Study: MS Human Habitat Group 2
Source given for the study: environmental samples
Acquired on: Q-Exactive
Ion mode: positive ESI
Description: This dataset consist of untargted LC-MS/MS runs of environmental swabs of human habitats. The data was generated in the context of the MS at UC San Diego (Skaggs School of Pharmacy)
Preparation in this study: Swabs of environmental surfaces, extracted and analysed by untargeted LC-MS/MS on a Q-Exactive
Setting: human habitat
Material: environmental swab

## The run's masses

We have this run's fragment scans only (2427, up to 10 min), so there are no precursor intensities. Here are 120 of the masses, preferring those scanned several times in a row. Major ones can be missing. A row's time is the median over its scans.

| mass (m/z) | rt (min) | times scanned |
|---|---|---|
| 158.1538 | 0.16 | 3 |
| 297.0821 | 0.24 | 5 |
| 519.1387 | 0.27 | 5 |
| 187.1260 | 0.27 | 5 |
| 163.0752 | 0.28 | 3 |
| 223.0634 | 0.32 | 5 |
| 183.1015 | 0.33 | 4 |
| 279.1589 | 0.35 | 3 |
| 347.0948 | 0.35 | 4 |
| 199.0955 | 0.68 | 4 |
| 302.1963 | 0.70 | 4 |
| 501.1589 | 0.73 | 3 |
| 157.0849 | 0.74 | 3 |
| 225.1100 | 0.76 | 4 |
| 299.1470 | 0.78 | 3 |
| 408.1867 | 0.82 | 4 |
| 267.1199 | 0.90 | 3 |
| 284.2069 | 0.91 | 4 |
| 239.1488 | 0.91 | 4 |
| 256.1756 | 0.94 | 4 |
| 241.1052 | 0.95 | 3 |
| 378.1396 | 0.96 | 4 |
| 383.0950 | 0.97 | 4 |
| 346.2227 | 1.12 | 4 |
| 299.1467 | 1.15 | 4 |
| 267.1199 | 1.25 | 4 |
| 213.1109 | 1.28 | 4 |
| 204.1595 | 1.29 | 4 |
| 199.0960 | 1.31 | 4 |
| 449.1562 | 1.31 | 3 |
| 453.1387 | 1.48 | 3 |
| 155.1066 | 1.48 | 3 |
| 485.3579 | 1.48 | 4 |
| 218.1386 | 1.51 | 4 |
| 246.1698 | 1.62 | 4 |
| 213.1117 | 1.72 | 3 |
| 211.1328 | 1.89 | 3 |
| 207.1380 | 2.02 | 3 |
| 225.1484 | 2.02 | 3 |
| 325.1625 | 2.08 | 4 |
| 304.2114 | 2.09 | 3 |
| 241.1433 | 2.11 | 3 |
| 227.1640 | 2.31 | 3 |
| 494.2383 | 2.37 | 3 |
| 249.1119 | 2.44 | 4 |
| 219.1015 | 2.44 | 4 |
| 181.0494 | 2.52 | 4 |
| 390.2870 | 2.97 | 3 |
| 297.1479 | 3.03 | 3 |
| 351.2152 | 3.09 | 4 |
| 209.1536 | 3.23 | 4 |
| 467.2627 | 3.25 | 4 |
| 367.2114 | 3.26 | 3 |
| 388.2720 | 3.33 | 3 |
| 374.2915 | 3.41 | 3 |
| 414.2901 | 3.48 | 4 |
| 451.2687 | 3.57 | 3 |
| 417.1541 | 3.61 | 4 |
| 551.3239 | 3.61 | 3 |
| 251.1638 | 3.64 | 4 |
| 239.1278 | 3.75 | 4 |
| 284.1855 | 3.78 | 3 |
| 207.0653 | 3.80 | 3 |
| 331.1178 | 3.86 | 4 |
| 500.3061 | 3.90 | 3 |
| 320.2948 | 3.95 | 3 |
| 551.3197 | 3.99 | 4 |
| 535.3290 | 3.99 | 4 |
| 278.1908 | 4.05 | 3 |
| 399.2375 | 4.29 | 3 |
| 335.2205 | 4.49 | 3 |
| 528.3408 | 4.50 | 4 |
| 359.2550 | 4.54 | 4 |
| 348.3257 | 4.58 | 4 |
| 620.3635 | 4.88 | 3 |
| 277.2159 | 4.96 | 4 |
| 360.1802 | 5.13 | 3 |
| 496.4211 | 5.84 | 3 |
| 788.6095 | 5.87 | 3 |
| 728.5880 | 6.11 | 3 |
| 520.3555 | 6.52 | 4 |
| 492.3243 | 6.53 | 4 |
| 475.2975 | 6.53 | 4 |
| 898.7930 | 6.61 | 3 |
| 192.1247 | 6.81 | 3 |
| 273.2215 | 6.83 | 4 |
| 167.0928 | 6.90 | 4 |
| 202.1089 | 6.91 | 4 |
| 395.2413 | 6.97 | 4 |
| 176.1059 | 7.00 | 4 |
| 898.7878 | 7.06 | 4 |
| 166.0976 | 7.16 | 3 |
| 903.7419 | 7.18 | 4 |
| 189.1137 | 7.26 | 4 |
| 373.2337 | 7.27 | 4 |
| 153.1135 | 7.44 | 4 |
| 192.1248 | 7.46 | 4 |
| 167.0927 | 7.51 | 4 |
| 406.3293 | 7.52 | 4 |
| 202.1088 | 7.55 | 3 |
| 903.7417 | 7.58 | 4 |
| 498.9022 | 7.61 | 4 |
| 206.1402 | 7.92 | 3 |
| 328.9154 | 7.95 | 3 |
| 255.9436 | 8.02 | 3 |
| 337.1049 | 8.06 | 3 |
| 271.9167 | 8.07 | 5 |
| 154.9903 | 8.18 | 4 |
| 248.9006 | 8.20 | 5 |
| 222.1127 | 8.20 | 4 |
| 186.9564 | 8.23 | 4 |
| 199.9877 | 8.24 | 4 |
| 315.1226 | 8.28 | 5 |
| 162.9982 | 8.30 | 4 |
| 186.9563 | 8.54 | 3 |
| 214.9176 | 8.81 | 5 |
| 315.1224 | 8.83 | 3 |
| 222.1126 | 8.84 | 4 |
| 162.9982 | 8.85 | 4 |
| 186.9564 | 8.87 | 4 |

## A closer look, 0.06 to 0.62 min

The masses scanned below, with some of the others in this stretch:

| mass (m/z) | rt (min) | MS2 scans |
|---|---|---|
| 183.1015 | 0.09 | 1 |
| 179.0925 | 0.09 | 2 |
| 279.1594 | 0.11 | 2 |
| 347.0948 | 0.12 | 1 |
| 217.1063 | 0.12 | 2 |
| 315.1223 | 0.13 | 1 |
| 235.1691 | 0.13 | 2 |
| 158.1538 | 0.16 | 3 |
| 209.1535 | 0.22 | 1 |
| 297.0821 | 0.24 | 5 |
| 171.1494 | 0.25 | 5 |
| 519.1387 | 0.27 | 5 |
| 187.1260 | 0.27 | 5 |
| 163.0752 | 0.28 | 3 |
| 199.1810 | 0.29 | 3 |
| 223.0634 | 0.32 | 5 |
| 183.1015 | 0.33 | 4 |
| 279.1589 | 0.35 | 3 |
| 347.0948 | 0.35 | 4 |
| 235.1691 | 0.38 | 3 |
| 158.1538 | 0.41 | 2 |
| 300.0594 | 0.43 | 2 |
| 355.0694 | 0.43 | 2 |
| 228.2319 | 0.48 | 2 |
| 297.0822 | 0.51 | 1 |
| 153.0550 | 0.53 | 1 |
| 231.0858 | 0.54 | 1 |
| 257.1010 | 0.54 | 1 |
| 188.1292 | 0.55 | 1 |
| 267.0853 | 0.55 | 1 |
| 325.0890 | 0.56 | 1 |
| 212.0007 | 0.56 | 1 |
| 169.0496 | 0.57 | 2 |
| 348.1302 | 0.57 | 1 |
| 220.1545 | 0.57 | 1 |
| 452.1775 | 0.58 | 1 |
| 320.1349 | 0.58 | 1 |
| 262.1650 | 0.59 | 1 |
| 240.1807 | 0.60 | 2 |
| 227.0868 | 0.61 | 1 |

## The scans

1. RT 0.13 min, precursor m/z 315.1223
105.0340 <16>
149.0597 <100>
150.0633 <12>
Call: Likely Diethylene glycol dibenzoate, O=C(OCCOCCOC(=O)c1ccccc1)c1ccccc1 or a close isomer (C18H18O5, [M+H]+).
Ranked candidates for C18H18O5 [M+H]+:
- Diethylene glycol dibenzoate, O=C(OCCOCCOC(=O)c1ccccc1)c1ccccc1 42%
- not listed 58%

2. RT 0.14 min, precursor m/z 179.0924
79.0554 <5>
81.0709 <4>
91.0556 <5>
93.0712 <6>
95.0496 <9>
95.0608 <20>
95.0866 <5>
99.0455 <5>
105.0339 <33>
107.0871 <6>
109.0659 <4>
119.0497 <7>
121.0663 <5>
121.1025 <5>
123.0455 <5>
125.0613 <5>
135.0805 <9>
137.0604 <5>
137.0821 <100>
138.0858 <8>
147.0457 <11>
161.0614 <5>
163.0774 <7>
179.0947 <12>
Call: Precursor loses C2H2O to 137.0821. Ion formula probably C8H11N4O+. A better scan would help confirm this.

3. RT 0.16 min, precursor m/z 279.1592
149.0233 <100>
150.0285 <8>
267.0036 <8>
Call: [M+H]+ of C16H22O4; a weak lead is Dibutyl phthalate, CCCCOC(=O)c1ccccc1C(=O)OCCCC or something close to it. Class: Benzene and substituted derivatives. A better scan would help confirm this.

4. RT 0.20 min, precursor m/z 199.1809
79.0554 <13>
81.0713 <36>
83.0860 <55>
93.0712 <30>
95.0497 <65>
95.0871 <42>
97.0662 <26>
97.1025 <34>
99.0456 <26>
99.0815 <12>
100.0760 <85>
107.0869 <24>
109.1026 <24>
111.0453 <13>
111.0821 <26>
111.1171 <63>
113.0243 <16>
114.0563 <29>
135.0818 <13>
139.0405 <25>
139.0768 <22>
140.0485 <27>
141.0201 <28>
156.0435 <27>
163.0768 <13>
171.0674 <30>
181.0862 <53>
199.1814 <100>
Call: Ion formula probably C11H23N2O+. Another ion of the same compound would help confirm this.

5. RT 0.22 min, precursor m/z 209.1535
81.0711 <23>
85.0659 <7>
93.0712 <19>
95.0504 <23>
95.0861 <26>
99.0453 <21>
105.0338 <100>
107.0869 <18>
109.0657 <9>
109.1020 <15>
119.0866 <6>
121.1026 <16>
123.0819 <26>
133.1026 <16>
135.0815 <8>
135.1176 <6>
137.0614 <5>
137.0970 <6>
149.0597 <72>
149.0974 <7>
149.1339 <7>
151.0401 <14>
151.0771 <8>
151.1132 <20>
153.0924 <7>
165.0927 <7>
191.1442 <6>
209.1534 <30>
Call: The ion is C13H21O2+. A better scan would help confirm this.

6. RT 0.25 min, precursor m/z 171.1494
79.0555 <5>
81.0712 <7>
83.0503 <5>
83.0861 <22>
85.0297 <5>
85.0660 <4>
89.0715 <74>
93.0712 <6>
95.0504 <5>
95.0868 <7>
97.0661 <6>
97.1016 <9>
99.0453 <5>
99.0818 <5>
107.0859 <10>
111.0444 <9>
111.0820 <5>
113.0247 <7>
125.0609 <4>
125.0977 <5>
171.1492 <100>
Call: Assigned ions: 107.0859 C8H11+, 97.1016 C7H13+, 89.0715 C3H9N2O+, 83.0861 C6H11+. Likely formula C9H18N2O ([M+H]+, ion C9H19N2O+).
Ranked candidates for C9H18N2O [M+H]+:
- 3-Cyclohexyl-1,1-dimethylurea, CN(C)C(=O)NC1CCCCC1 24%
- 1-Cyclohexyl-3-ethylurea, CCNC(=O)NC1CCCCC1 5%
- not listed 71%

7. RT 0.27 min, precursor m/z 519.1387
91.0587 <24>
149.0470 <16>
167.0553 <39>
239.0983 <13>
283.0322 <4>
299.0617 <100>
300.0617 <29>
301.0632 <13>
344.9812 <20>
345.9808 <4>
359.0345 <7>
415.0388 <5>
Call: Reads as siloxane background ion.

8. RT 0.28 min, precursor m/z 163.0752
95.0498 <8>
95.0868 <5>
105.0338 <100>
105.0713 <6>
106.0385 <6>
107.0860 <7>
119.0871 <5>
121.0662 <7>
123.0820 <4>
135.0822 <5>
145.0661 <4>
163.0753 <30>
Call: The ion is C10H11O2+. A better scan would help confirm this.
Ranked candidates for C10H10O2 [M+H]+:
- Benzoylacetone, CC(=O)CC(=O)c1ccccc1 24%
- Allyl benzoate, C=CCOC(=O)c1ccccc1 6%
- not listed 70%

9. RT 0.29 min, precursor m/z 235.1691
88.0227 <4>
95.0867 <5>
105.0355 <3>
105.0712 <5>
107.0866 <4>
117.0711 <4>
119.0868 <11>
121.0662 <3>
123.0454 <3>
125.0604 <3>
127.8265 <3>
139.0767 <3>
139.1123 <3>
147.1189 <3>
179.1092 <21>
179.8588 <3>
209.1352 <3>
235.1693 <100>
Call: The ion is C15H23O2+.

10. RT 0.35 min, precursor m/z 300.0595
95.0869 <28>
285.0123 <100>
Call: Reads as siloxane background ion.

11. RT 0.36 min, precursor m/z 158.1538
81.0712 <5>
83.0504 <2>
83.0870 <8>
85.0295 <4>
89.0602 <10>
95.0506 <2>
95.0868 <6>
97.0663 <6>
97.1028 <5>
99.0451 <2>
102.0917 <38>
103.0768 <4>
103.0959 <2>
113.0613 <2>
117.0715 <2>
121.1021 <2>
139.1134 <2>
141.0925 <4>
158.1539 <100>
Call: Precursor loses C4H8 to 102.0917. Likely formula C9H19NO ([M+H]+, ion C9H20NO+).

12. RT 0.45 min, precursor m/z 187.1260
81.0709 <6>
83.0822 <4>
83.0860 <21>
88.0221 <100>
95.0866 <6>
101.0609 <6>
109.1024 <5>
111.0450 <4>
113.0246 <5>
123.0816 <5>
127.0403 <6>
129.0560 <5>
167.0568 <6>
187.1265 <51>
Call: Likely 3-cyclohexyl-1,1-dimethylthiourea, CN(C)C(=S)NC1CCCCC1 (C9H18N2S, [M+H]+). A better scan would help confirm this.
Ranked candidates for C9H18N2S [M+H]+:
- 3-cyclohexyl-1,1-dimethylthiourea, CN(C)C(=S)NC1CCCCC1 71%
- not listed 29%

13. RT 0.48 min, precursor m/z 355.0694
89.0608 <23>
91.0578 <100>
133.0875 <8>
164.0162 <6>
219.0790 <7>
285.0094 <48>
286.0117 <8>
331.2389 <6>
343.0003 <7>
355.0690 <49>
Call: Reads as siloxane background ion. A better scan would help confirm this.

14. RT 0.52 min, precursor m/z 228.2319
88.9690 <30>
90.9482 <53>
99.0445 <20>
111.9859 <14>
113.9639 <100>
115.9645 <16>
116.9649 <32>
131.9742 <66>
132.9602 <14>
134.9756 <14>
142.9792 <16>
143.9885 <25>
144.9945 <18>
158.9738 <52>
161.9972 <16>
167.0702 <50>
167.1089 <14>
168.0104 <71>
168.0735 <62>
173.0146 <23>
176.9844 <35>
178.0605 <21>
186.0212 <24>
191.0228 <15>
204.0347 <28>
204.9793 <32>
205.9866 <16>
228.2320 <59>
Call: Ion formula probably C14H30NO+. A better scan would help confirm this. Some main peaks are unassigned, so the spectrum may be mixed.

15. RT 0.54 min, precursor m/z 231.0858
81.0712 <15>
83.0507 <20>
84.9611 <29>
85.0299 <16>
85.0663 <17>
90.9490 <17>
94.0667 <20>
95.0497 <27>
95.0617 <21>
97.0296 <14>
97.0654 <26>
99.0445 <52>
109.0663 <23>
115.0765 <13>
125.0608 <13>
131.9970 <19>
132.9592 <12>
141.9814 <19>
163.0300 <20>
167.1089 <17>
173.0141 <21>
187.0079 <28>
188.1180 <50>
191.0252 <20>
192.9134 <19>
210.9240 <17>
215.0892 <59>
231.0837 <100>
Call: Precursor loses C5H8O4 to 99.0445. Low-mass fragments fit 99.0445 C5H7O2+, 97.0654 C6H9O+, 95.0497 C6H7O+. No confident formula. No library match.

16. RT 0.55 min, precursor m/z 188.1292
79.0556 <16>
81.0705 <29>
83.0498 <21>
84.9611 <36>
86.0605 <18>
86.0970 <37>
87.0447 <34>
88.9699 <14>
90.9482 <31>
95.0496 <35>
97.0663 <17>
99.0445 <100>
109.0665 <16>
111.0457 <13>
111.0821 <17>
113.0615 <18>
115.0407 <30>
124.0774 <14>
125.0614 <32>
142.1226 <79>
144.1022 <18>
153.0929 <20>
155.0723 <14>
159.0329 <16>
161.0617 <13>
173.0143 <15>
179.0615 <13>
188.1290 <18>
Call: Precursor loses H2O + NH3 to 153.0929, C3H9NO2 to 97.0663. Likely formula C9H17NO3 ([M+H]+, ion C9H18NO3+).

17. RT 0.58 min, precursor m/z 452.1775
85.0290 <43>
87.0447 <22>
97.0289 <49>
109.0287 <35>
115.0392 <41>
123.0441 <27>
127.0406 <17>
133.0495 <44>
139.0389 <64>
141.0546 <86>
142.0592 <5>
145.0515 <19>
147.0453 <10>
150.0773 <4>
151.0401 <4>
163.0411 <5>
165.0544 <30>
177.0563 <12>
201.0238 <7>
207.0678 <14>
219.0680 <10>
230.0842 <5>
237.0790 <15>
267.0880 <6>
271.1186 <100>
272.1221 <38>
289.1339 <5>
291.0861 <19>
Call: [M+NH4]+ of C18H26O12; a weak lead is COc1cc(OC2OC(COC3OCC(O)(CO)C3O)C(O)C(O)C2O)ccc1O or something close to it.

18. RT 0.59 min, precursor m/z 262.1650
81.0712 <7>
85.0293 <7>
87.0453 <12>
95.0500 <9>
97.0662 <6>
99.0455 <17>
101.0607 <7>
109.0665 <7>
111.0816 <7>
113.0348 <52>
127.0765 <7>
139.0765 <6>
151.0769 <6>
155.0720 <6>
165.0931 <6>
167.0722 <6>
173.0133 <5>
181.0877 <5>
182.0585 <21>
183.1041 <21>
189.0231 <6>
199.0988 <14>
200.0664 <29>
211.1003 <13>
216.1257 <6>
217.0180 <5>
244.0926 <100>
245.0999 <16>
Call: Ion formula probably C12H24NO5+. A better scan would help confirm this. Some main peaks are unassigned, so the spectrum may be mixed.

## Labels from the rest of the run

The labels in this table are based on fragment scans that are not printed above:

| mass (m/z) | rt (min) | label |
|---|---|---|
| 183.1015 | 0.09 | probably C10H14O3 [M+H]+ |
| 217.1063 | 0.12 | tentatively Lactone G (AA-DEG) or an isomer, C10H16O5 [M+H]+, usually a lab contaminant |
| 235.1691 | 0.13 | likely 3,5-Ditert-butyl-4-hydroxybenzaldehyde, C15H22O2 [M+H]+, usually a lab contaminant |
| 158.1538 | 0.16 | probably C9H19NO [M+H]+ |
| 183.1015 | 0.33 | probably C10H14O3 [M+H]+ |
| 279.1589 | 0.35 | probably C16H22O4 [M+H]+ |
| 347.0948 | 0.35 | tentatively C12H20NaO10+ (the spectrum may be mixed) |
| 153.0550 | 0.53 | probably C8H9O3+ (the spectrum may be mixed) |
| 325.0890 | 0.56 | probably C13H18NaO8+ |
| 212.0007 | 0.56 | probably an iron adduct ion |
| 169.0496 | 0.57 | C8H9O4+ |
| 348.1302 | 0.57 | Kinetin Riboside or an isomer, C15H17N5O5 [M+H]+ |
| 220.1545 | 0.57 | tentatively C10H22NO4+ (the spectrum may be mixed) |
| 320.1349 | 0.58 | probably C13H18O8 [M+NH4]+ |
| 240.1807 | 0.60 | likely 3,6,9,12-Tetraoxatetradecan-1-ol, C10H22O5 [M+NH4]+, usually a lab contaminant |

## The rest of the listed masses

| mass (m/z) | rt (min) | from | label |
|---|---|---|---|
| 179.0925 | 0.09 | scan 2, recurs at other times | tentatively C8H11N4O+ (perhaps background, or a peak's tail) |
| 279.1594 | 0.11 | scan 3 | tentatively Dibutyl phthalate or an isomer, C16H22O4 [M+H]+, usually a lab contaminant |
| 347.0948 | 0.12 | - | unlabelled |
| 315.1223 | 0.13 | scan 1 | likely Diethylene glycol dibenzoate or an isomer, C18H18O5 [M+H]+, usually a lab contaminant |
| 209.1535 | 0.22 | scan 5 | probably C13H21O2+ |
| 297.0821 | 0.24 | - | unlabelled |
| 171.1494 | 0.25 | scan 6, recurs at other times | probably C9H18N2O [M+H]+ (perhaps background, or a peak's tail) |
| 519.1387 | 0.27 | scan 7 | probably a siloxane background ion |
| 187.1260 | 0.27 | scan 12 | likely 3-cyclohexyl-1,1-dimethylthiourea, C9H18N2S [M+H]+ |
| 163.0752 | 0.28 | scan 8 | probably C10H11O2+ |
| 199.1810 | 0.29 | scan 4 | tentatively C11H23N2O+ |
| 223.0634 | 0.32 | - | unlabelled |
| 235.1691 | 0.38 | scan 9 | probably C15H23O2+ |
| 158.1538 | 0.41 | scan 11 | probably C9H19NO [M+H]+ |
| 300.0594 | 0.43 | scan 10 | probably a siloxane background ion |
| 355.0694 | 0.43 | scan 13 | probably a siloxane background ion |
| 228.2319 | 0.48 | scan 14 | tentatively C14H30NO+ (the spectrum may be mixed) |
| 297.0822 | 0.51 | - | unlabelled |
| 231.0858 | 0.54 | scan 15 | unlabelled |
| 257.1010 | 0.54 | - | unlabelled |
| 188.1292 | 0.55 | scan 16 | probably C9H17NO3 [M+H]+ |
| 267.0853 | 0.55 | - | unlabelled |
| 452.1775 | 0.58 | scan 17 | tentatively COc1cc(OC2OC(COC3OCC(O)(CO)C3O)C(O)C(O)C2O)ccc1O or an isomer, C18H26O12 [M+NH4]+ |
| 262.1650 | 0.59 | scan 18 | tentatively C12H24NO5+ (the spectrum may be mixed) |
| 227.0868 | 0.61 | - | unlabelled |